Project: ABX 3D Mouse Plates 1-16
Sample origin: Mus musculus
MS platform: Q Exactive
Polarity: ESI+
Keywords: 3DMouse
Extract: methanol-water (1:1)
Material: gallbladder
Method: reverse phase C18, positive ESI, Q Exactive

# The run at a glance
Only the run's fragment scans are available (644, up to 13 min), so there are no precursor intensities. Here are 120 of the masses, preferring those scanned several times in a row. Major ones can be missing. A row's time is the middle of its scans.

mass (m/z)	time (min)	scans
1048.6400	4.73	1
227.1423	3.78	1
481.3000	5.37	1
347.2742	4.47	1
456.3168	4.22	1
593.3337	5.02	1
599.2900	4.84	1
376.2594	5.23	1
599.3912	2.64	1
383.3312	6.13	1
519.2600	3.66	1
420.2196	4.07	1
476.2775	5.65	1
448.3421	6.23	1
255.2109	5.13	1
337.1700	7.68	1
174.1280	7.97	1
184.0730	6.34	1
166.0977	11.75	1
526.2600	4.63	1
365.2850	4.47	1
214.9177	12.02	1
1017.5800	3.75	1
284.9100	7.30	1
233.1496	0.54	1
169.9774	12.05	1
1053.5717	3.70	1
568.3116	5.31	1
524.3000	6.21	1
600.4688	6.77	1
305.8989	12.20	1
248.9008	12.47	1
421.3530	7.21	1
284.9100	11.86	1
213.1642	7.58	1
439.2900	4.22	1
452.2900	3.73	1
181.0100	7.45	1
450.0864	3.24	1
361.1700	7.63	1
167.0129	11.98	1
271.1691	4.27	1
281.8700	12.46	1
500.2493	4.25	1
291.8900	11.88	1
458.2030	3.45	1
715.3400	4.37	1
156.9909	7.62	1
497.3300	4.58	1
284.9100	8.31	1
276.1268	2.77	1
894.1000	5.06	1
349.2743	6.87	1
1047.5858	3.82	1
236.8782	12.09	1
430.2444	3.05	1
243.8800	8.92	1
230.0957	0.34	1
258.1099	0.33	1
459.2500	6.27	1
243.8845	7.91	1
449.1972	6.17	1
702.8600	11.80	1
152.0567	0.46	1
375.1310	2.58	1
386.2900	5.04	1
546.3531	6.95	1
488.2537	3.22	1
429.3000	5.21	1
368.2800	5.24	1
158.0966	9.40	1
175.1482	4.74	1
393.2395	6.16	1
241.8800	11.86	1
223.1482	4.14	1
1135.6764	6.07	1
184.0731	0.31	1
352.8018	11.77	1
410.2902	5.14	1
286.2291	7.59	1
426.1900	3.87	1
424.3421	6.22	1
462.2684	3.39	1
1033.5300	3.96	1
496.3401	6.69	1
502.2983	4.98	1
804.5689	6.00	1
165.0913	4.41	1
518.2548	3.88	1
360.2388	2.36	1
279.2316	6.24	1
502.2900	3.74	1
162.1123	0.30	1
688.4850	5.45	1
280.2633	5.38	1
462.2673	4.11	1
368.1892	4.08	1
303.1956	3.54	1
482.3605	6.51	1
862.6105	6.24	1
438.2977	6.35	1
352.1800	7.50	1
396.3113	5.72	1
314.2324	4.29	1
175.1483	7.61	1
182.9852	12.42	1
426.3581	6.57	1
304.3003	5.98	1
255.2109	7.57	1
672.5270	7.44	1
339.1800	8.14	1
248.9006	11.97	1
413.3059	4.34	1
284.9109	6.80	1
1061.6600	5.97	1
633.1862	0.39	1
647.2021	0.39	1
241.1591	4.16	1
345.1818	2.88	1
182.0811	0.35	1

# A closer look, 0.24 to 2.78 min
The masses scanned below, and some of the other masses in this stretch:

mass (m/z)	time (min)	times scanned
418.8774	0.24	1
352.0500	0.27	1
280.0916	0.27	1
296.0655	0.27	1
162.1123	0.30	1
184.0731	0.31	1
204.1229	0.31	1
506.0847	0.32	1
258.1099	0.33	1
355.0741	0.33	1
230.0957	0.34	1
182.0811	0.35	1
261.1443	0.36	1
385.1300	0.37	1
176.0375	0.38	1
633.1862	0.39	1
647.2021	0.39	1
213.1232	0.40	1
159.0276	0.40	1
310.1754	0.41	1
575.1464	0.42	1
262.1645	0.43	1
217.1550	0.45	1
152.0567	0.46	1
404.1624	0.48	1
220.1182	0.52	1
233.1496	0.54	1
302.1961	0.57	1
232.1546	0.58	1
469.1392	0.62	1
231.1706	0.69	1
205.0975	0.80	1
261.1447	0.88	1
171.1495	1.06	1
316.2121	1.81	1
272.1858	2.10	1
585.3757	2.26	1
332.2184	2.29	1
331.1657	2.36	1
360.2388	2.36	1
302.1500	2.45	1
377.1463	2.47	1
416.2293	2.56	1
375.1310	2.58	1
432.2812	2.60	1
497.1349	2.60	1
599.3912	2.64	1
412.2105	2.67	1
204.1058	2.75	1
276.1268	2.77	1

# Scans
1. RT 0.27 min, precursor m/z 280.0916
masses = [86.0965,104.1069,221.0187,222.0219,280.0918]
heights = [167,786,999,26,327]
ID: [M+Na]+ of C8H20NO6P: Glycero-3-phosphocholine, C[N+](C)(C)CCOP(=O)([O-])OCC(O)CO. (p = 0.98).
Peak assignments: 280.0918 C8H20NNaO6P+ precursor; 221.0187 C5H11NaO6P+ loss of C3H9N; 104.1069 C5H14NO+ choline; 86.0965 C5H12N+
Chance of each structure for C8H20NO6P [M+Na]+: Glycero-3-phosphocholine, C[N+](C)(C)CCOP(=O)([O-])OCC(O)CO: 0.98; something else: 0.02

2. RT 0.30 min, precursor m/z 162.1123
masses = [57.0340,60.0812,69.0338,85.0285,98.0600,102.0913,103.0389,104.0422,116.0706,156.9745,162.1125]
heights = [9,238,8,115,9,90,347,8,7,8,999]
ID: Composition C7H16NO3+; not identified further. (p = 1.00).
Peak assignments: 162.1125 C7H16NO3+ precursor; 103.0389 C4H7O3+ loss of C3H9N; 102.0913 C5H12NO+ loss of C2H4O2; 85.0285 C4H5O2+; 60.0812 C3H10N+

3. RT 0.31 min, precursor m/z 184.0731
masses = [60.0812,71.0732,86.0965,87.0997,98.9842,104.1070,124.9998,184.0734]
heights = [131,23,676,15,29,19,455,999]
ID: Composition C5H15NO4P+; not identified further. (p = 1.00).
Peak assignments: 184.0734 C5H15NO4P+ precursor; 124.9998 C2H6O4P+ loss of C3H9N; 98.9842 H4O4P+ loss of C5H11N; 86.0965 C5H12N+ loss of H3PO4; 60.0812 C3H10N+
Chance of each structure for C5H14NO4P [M]+: Phosphocholine, C[N+](C)(C)CCOP(=O)([O-])O: 0.48; something else: 0.52

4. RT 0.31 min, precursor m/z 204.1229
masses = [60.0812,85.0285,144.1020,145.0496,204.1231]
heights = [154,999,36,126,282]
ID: Composition C9H18NO4+; not identified further. (p = 1.00).
Peak assignments: 204.1231 C9H18NO4+ precursor; 145.0496 C6H9O4+ loss of C3H9N; 85.0285 C4H5O2+; 60.0812 C3H10N+

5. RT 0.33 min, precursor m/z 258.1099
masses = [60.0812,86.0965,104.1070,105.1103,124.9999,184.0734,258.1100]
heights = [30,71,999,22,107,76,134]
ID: Comes out with scan 1, and together they fit one molecule, C8H20NO6P, as [M+Na]+ there and [M+H]+ here. Without that clue: Level 2: Glycero-3-phosphocholine | C8H21NO6P | [M]+ | C[N+](C)(C)CCOP(=O)(O)OCC(O)CO.
Peak assignments: 258.1100 C8H21NO6P+ precursor; 184.0734 C5H15NO4P+ loss of C3H6O2; 124.9999 C2H6O4P+; 104.1070 C5H14NO+; 86.0965 C5H12N+; 60.0812 C3H10N+

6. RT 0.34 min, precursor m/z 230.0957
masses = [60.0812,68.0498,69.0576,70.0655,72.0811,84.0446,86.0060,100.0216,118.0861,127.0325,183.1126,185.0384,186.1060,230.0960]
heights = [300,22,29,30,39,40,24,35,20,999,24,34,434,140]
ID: C9H15N3O2S, seen as [M+H]+. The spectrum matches Ergothioneine, [nH]1cc(CC(C(=O)[O-])[N+](C)(C)C)[nH]c1=S (MSI level 2).
Peak assignments: 230.0960 C9H16N3O2S+ precursor; 186.1060 C8H16N3S+ loss of CO2; 127.0325 C5H7N2S+; 100.0216 C4H6NS+; 86.0060 C3H4NS+; 68.0498 C4H6N+; 60.0812 C3H10N+ protonated trimethylamine

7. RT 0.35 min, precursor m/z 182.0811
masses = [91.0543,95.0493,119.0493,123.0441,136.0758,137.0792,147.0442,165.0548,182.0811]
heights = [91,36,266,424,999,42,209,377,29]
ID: Level 2: Tyrosine | C9H11NO3 | [M+H]+ | OC(=O)C(N)Cc1ccc(O)cc1.
Peak assignments: 182.0811 C9H12NO3+ precursor; 165.0548 C9H9O3+ loss of NH3; 147.0442 C9H7O2+ loss of H2O + NH3; 136.0758 C8H10NO+ loss of CH2O2; 123.0441 C7H7O2+ loss of C2H5NO; 119.0493 C8H7O+ loss of CH5NO2; 95.0493 C6H7O+ loss of C3H5NO2; 91.0543 C7H7+ loss of C2H5NO3

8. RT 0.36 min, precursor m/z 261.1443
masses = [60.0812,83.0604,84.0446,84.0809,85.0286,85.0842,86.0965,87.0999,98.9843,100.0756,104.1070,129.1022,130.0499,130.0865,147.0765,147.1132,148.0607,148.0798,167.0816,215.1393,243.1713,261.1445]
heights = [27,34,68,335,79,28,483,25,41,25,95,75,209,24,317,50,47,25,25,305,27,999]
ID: Composition C11H21N2O5+; not identified further. (p = 0.99).
Peak assignments: 261.1445 C11H21N2O5+ precursor; 215.1393 C10H19N2O3+ loss of CH2O2; 167.0816 C8H11N2O2+; 148.0607 C5H10NO4+; 147.1132 C6H15N2O2+; 147.0765 C5H11N2O3+; 130.0865 C6H12NO2+; 130.0499 C5H8NO3+; 129.1022 C6H13N2O+; 104.1070 C5H14NO+; 100.0756 C5H10NO+; 86.0965 C5H12N+; 85.0286 C4H5O2+; 84.0809 C5H10N+; 84.0446 C4H6NO+; 83.0604 C4H7N2+; 60.0812 C3H10N+
Chance of each structure for C11H20N2O5 [M+H]+: gamma-Glu-Ile, CCC(C)C(NC(=O)CCC(N)C(=O)O)C(=O)O: 0.11; gamma-Glutamylleucine, CC(C)CC(NC(=O)CCC(N)C(=O)O)C(=O)O: 0.05; something else: 0.84

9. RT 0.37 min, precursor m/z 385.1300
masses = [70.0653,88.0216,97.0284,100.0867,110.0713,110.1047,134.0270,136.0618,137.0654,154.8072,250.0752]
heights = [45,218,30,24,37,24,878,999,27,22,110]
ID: [M+H]+ of S-adenosylhomocysteine (C14H20N6O5S); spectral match. S(CCC(N)C(=O)O)CC1OC(n2cnc3c(N)ncnc32)C(O)C1O.
Peak assignments: 136.0618 C5H6N5+ protonated adenine; 134.0270 C4H8NO2S+; 97.0284 C5H5O2+; 88.0216 C3H6NS+

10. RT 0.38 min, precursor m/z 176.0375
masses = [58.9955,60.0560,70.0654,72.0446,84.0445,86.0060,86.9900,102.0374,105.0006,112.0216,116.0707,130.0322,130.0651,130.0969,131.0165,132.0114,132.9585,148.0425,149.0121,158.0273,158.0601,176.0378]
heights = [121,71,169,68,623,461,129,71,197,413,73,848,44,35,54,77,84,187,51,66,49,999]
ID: Composition C6H10NO3S+; not identified further. (p = 0.99).
Peak assignments: 176.0378 C6H10NO3S+ precursor; 158.0273 C6H8NO2S+ loss of H2O; 148.0425 C5H10NO2S+ loss of CO; 132.0114 C4H6NO2S+ loss of C2H4O; 131.0165 C5H7O2S+ loss of CH3NO; 130.0322 C5H8NOS+ loss of CH2O2; 116.0707 C5H10NO2+ loss of COS; 112.0216 C5H6NS+ loss of CH2O2 + H2O; 105.0006 C3H5O2S+ loss of C3H5NO; 102.0374 C4H8NS+ loss of C2H2O3; 86.9900 C3H3OS+ loss of C3H7NO2; 86.0060 C3H4NS+ loss of C3H6O3; 84.0445 C4H6NO+ loss of C2H4O2S; 72.0446 C3H6NO+; 70.0654 C4H8N+; 58.9955 C2H3S+

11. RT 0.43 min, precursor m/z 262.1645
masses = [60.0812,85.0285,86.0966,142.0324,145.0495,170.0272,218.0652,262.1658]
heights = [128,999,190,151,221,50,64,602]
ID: Lipid: CAR 5:0;O (C12H23NO5, [M+H]+).
Peak assignments: 262.1658 C12H24NO5+ precursor; 145.0495 C6H9O4+; 86.0966 C5H12N+; 85.0285 C4H5O2+; 60.0812 C3H10N+

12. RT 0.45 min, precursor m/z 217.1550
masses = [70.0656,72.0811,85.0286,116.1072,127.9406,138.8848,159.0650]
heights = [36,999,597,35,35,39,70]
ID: Ion C10H21N2O3+, likely [M+H]+ of C10H20N2O3; structure open. (p = 0.93). Likely class: Carboxylic acids and derivatives.
Peak assignments: 85.0286 C4H5O2+; 72.0811 C4H10N+
Chance of each structure for C10H20N2O3 [M+H]+: Valylvaline, CC(C)C(N)C(=O)NC(C(=O)O)C(C)C: 0.21; 2-(2-aminopentanoylamino)-3-methylbutanoic acid, CCCC(N)C(=O)NC(C(=O)O)C(C)C: 0.03; something else: 0.76

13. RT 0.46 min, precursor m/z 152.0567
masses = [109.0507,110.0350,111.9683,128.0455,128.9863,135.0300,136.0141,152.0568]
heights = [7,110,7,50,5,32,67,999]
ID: Composition C5H6N5O+; not identified further. (p = 1.00).
Peak assignments: 152.0568 C5H6N5O+ precursor; 135.0300 C5H3N4O+ loss of NH3; 110.0350 C4H4N3O+ loss of CH2N2; 109.0507 C4H5N4+ loss of HNCO

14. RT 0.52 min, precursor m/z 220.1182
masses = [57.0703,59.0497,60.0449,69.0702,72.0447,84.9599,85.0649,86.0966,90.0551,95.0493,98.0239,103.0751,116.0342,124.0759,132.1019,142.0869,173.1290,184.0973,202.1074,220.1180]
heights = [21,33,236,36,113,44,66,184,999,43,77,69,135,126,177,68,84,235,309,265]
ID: C9H17NO5, seen as [M+H]+. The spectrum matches pantothenic acid, CC(C)(CO)C(O)C(=O)NCCC(=O)O (MSI level 2).
Peak assignments: 220.1180 C9H18NO5+ precursor; 202.1074 C9H16NO4+ loss of H2O; 184.0973 C9H14NO3+ loss of 2 H2O; 142.0869 C7H12NO2+ loss of C2H6O3; 124.0759 C7H10NO+; 116.0342 C4H6NO3+; 103.0751 C5H11O2+; 98.0239 C4H4NO2+; 95.0493 C6H7O+; 90.0551 C3H8NO2+; 86.0966 C5H12N+; 85.0649 C5H9O+; 72.0447 C3H6NO+; 69.0702 C5H9+; 59.0497 C3H7O+; 57.0703 C4H9+

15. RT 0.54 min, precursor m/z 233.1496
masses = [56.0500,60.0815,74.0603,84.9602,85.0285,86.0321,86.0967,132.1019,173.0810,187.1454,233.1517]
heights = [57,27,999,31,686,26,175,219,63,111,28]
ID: Ion C10H21N2O4+, likely [M+H]+ of C10H20N2O4; structure open. (p = 0.99).
Peak assignments: 233.1517 C10H21N2O4+ precursor; 173.0810 C8H13O4+ loss of C2H8N2; 132.1019 C6H14NO2+; 86.0967 C5H12N+; 85.0285 C4H5O2+; 74.0603 C3H8NO+; 56.0500 C3H6N+

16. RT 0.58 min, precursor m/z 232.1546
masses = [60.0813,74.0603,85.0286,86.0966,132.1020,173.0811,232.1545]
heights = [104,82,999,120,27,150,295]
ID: [M]+ of CAR 4:0, C11H22NO4; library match, given at the level the spectrum supports.
Peak assignments: 232.1545 C11H22NO4+ precursor; 173.0811 C8H13O4+ loss of C3H9N; 85.0286 C4H5O2+; 60.0813 C3H10N+

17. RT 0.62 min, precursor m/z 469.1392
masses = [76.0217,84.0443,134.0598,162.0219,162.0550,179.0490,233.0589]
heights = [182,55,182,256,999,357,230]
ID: Low-mass fragments fit 84.0443 C4H6NO+. Candidate ion formulas, none certain: C19H25N4O8S+ 0.44. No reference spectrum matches.

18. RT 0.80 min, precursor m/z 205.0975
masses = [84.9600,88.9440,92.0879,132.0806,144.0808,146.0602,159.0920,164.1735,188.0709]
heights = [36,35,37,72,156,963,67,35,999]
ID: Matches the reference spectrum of Tryptophan. Formula C11H12N2O2, ion [M+H]+, structure NC(Cc1c[nH]c2ccccc12)C(=O)O. The isomer O=C(O)CNCc1c[nH]c2ccccc12 fits about as well.
Peak assignments: 188.0709 C11H10NO2+ loss of NH3; 159.0920 C10H11N2+ loss of CH2O2; 146.0602 C9H8NO+ loss of C2H5NO; 144.0808 C10H10N+ loss of CH3NO2; 132.0806 C9H10N+ loss of C2H3NO2

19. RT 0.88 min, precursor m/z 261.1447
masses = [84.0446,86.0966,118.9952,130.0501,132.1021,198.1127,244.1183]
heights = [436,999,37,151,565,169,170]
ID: [M+H]+ of gamma-Glutamylleucine (C11H20N2O5); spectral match. CC(C)CC(NC(=O)CCC(N)C(=O)O)C(=O)O No standard was run, so an isomer is possible.
Peak assignments: 244.1183 C11H18NO5+ loss of NH3; 198.1127 C10H16NO3+ loss of CH5NO2; 132.1021 C6H14NO2+; 130.0501 C5H8NO3+; 86.0966 C5H12N+; 84.0446 C4H6NO+

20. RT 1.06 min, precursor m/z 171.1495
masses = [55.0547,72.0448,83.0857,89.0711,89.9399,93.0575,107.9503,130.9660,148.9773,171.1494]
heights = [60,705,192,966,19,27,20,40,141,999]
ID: Ion C9H19N2O+, likely [M+H]+ of C9H18N2O; structure open. (p = 0.90).
Peak assignments: 171.1494 C9H19N2O+ precursor; 89.0711 C3H9N2O+ loss of C6H10; 83.0857 C6H11+ loss of C3H8N2O; 72.0448 C3H6NO+ loss of C6H13N; 55.0547 C4H7+
Chance of each structure for C9H18N2O [M+H]+: 3-Cyclohexyl-1,1-dimethylurea, CN(C)C(=O)NC1CCCCC1: 0.28; something else: 0.72

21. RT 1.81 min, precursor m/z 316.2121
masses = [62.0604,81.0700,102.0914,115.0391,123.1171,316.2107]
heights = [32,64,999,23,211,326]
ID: Ion C16H30NO5+, likely [M+H]+ of C16H29NO5; structure open. (p = 0.90).
Peak assignments: 316.2107 C16H30NO5+ precursor; 123.1171 C9H15+; 102.0914 C5H12NO+; 81.0700 C6H9+
Chance of each structure for C16H29NO5 [M+H]+: COC(=O)CCC(=O)OCCN1C(C)(C)CC(O)CC1(C)C: 0.11; CC1(C)CC(OC(=O)CCCC(=O)O)CC(C)(C)N1CCO (in silico): 0.03; COC(=O)CCC(=O)OC1CC(C)(C)N(CCO)C(C)(C)C1 (in silico): 0.03; something else: 0.83

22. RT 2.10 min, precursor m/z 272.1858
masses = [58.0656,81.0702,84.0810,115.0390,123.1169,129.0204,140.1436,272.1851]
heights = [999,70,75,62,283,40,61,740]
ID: Ion C14H26NO4+, likely [M+H]+ of C14H25NO4; structure open. (p = 0.98).
Peak assignments: 272.1851 C14H26NO4+ precursor; 140.1436 C9H18N+; 123.1169 C9H15+; 115.0390 C5H7O3+; 84.0810 C5H10N+; 81.0702 C6H9+; 58.0656 C3H8N+
Chance of each structure for C14H25NO4 [M+H]+: COC(=O)CCC(=O)OC1CC(C)(C)NC(C)(C)C1: 0.25; CC1(C)CC(OC(=O)CCCC(=O)O)CC(C)(C)N1: 0.23; CC(CC(=O)OC1CC(C)(C)NC(C)(C)C1)C(=O)O: 0.04; something else: 0.48

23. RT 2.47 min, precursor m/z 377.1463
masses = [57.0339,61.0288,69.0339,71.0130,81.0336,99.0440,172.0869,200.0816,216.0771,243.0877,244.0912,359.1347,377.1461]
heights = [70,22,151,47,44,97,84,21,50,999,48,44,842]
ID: C17H20N4O6, seen as [M+H]+. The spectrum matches Riboflavin, Oc1nc(=O)nc2n(CC(O)C(O)C(O)CO)c3cc(C)c(C)cc3nc1-2 (MSI level 2).
Peak assignments: 377.1461 C17H21N4O6+ precursor; 359.1347 C17H19N4O5+ loss of H2O; 243.0877 C12H11N4O2+; 216.0771 C11H10N3O2+; 200.0816 C11H10N3O+; 172.0869 C10H10N3+; 99.0440 C5H7O2+; 81.0336 C5H5O+; 71.0130 C3H3O2+; 69.0339 C4H5O+; 61.0288 C2H5O2+; 57.0339 C3H5O+

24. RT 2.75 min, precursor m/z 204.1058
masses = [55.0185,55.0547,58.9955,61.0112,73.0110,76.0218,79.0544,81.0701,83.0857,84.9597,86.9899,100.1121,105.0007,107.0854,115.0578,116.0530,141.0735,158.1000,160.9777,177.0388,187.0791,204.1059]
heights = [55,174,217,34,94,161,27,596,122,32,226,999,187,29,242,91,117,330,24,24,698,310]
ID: Ion C9H18NO2S+, likely [M+H]+ of C9H17NO2S; structure open. (p = 1.00).
Peak assignments: 204.1059 C9H18NO2S+ precursor; 187.0791 C9H15O2S+ loss of NH3; 158.1000 C8H16NS+ loss of CH2O2; 141.0735 C8H13S+ loss of CH5NO2; 116.0530 C5H10NS+ loss of C4H8O2; 115.0578 C6H11S+ loss of C3H7NO2; 105.0007 C3H5O2S+ loss of C6H13N; 100.1121 C6H14N+; 86.9899 C3H3OS+; 83.0857 C6H11+; 81.0701 C6H9+; 76.0218 C2H6NS+; 73.0110 C3H5S+; 58.9955 C2H3S+; 55.0547 C4H7+; 55.0185 C3H3O+
Chance of each structure for C9H17NO2S [M+H]+: 2-pentyl-1,3-thiazolidine-4-carboxylic acid, CCCCCC1NC(C(=O)O)CS1: 0.27; 2-pentan-2-yl-1,3-thiazolidine-4-carboxylic acid, CCCC(C)C1NC(C(=O)O)CS1: 0.12; CC(C)CCC1NC(C(=O)O)CS1 (in silico): 0.04; CCC(C)CC1NC(C(=O)O)CS1 (in silico): 0.03; something else: 0.54

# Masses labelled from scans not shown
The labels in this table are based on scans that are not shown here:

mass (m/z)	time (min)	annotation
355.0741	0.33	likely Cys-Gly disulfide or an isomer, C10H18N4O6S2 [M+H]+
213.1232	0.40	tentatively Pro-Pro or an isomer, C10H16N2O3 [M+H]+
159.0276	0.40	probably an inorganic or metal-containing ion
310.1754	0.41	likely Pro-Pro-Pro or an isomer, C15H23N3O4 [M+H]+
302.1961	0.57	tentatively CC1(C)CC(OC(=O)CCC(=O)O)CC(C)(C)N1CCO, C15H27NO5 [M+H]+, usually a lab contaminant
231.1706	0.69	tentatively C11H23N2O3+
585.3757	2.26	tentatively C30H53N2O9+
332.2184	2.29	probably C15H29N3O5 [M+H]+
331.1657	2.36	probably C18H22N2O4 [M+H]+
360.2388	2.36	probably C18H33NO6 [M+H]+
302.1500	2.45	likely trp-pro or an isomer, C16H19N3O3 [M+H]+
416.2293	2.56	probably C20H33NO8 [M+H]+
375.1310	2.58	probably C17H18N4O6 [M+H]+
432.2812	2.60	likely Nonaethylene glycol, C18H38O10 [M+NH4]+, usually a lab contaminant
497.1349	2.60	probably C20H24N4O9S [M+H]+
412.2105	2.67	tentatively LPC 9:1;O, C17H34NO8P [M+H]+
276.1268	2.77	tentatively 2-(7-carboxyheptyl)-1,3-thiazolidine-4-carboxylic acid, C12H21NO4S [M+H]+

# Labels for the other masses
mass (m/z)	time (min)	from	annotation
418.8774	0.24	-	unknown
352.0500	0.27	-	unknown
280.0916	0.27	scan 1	Glycero-3-phosphocholine, C8H20NO6P [M+Na]+
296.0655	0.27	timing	probably [M+K]+ of the molecule that gives 280.0916 (Glycero-3-phosphocholine)
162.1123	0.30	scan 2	C7H16NO3+
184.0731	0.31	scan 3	C5H15NO4P+
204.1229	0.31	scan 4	C9H18NO4+
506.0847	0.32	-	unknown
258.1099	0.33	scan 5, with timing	putatively Glycero-3-phosphocholine, C8H21NO6P [M]+, though it may just be [M+H]+ of the molecule that gives 280.0916 (Glycero-3-phosphocholine)
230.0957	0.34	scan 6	putatively Ergothioneine, C9H15N3O2S [M+H]+
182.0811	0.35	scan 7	putatively Tyrosine, C9H11NO3 [M+H]+
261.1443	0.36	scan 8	C11H21N2O5+
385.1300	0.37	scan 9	putatively S-adenosylhomocysteine, C14H20N6O5S [M+H]+
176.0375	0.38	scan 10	C6H10NO3S+
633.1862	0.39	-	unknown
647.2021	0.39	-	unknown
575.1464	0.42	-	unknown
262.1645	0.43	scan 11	CAR 5:0;O, C12H23NO5 [M+H]+
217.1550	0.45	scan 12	probably C10H20N2O3 [M+H]+
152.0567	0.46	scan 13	C5H6N5O+
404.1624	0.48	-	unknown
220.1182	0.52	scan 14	putatively pantothenic acid, C9H17NO5 [M+H]+
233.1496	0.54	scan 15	probably C10H20N2O4 [M+H]+
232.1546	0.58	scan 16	putatively CAR 4:0, C11H22NO4 [M]+
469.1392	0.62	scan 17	unknown
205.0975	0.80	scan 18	putatively Tryptophan or an isomer, C11H12N2O2 [M+H]+
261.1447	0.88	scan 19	putatively gamma-Glutamylleucine or an isomer, C11H20N2O5 [M+H]+
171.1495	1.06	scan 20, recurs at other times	probably C9H18N2O [M+H]+ (perhaps background, or a peak's tail)
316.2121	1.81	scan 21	probably C16H29NO5 [M+H]+
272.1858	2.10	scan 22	probably C14H25NO4 [M+H]+
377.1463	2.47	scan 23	putatively Riboflavin, C17H20N4O6 [M+H]+
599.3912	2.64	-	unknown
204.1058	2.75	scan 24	probably C9H17NO2S [M+H]+

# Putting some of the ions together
- At 0.27 min, 2 masses probably come from one molecule, Glycero-3-phosphocholine (C8H20NO6P): 280.0916 [M+Na]+ and 296.0655 [M+K]+.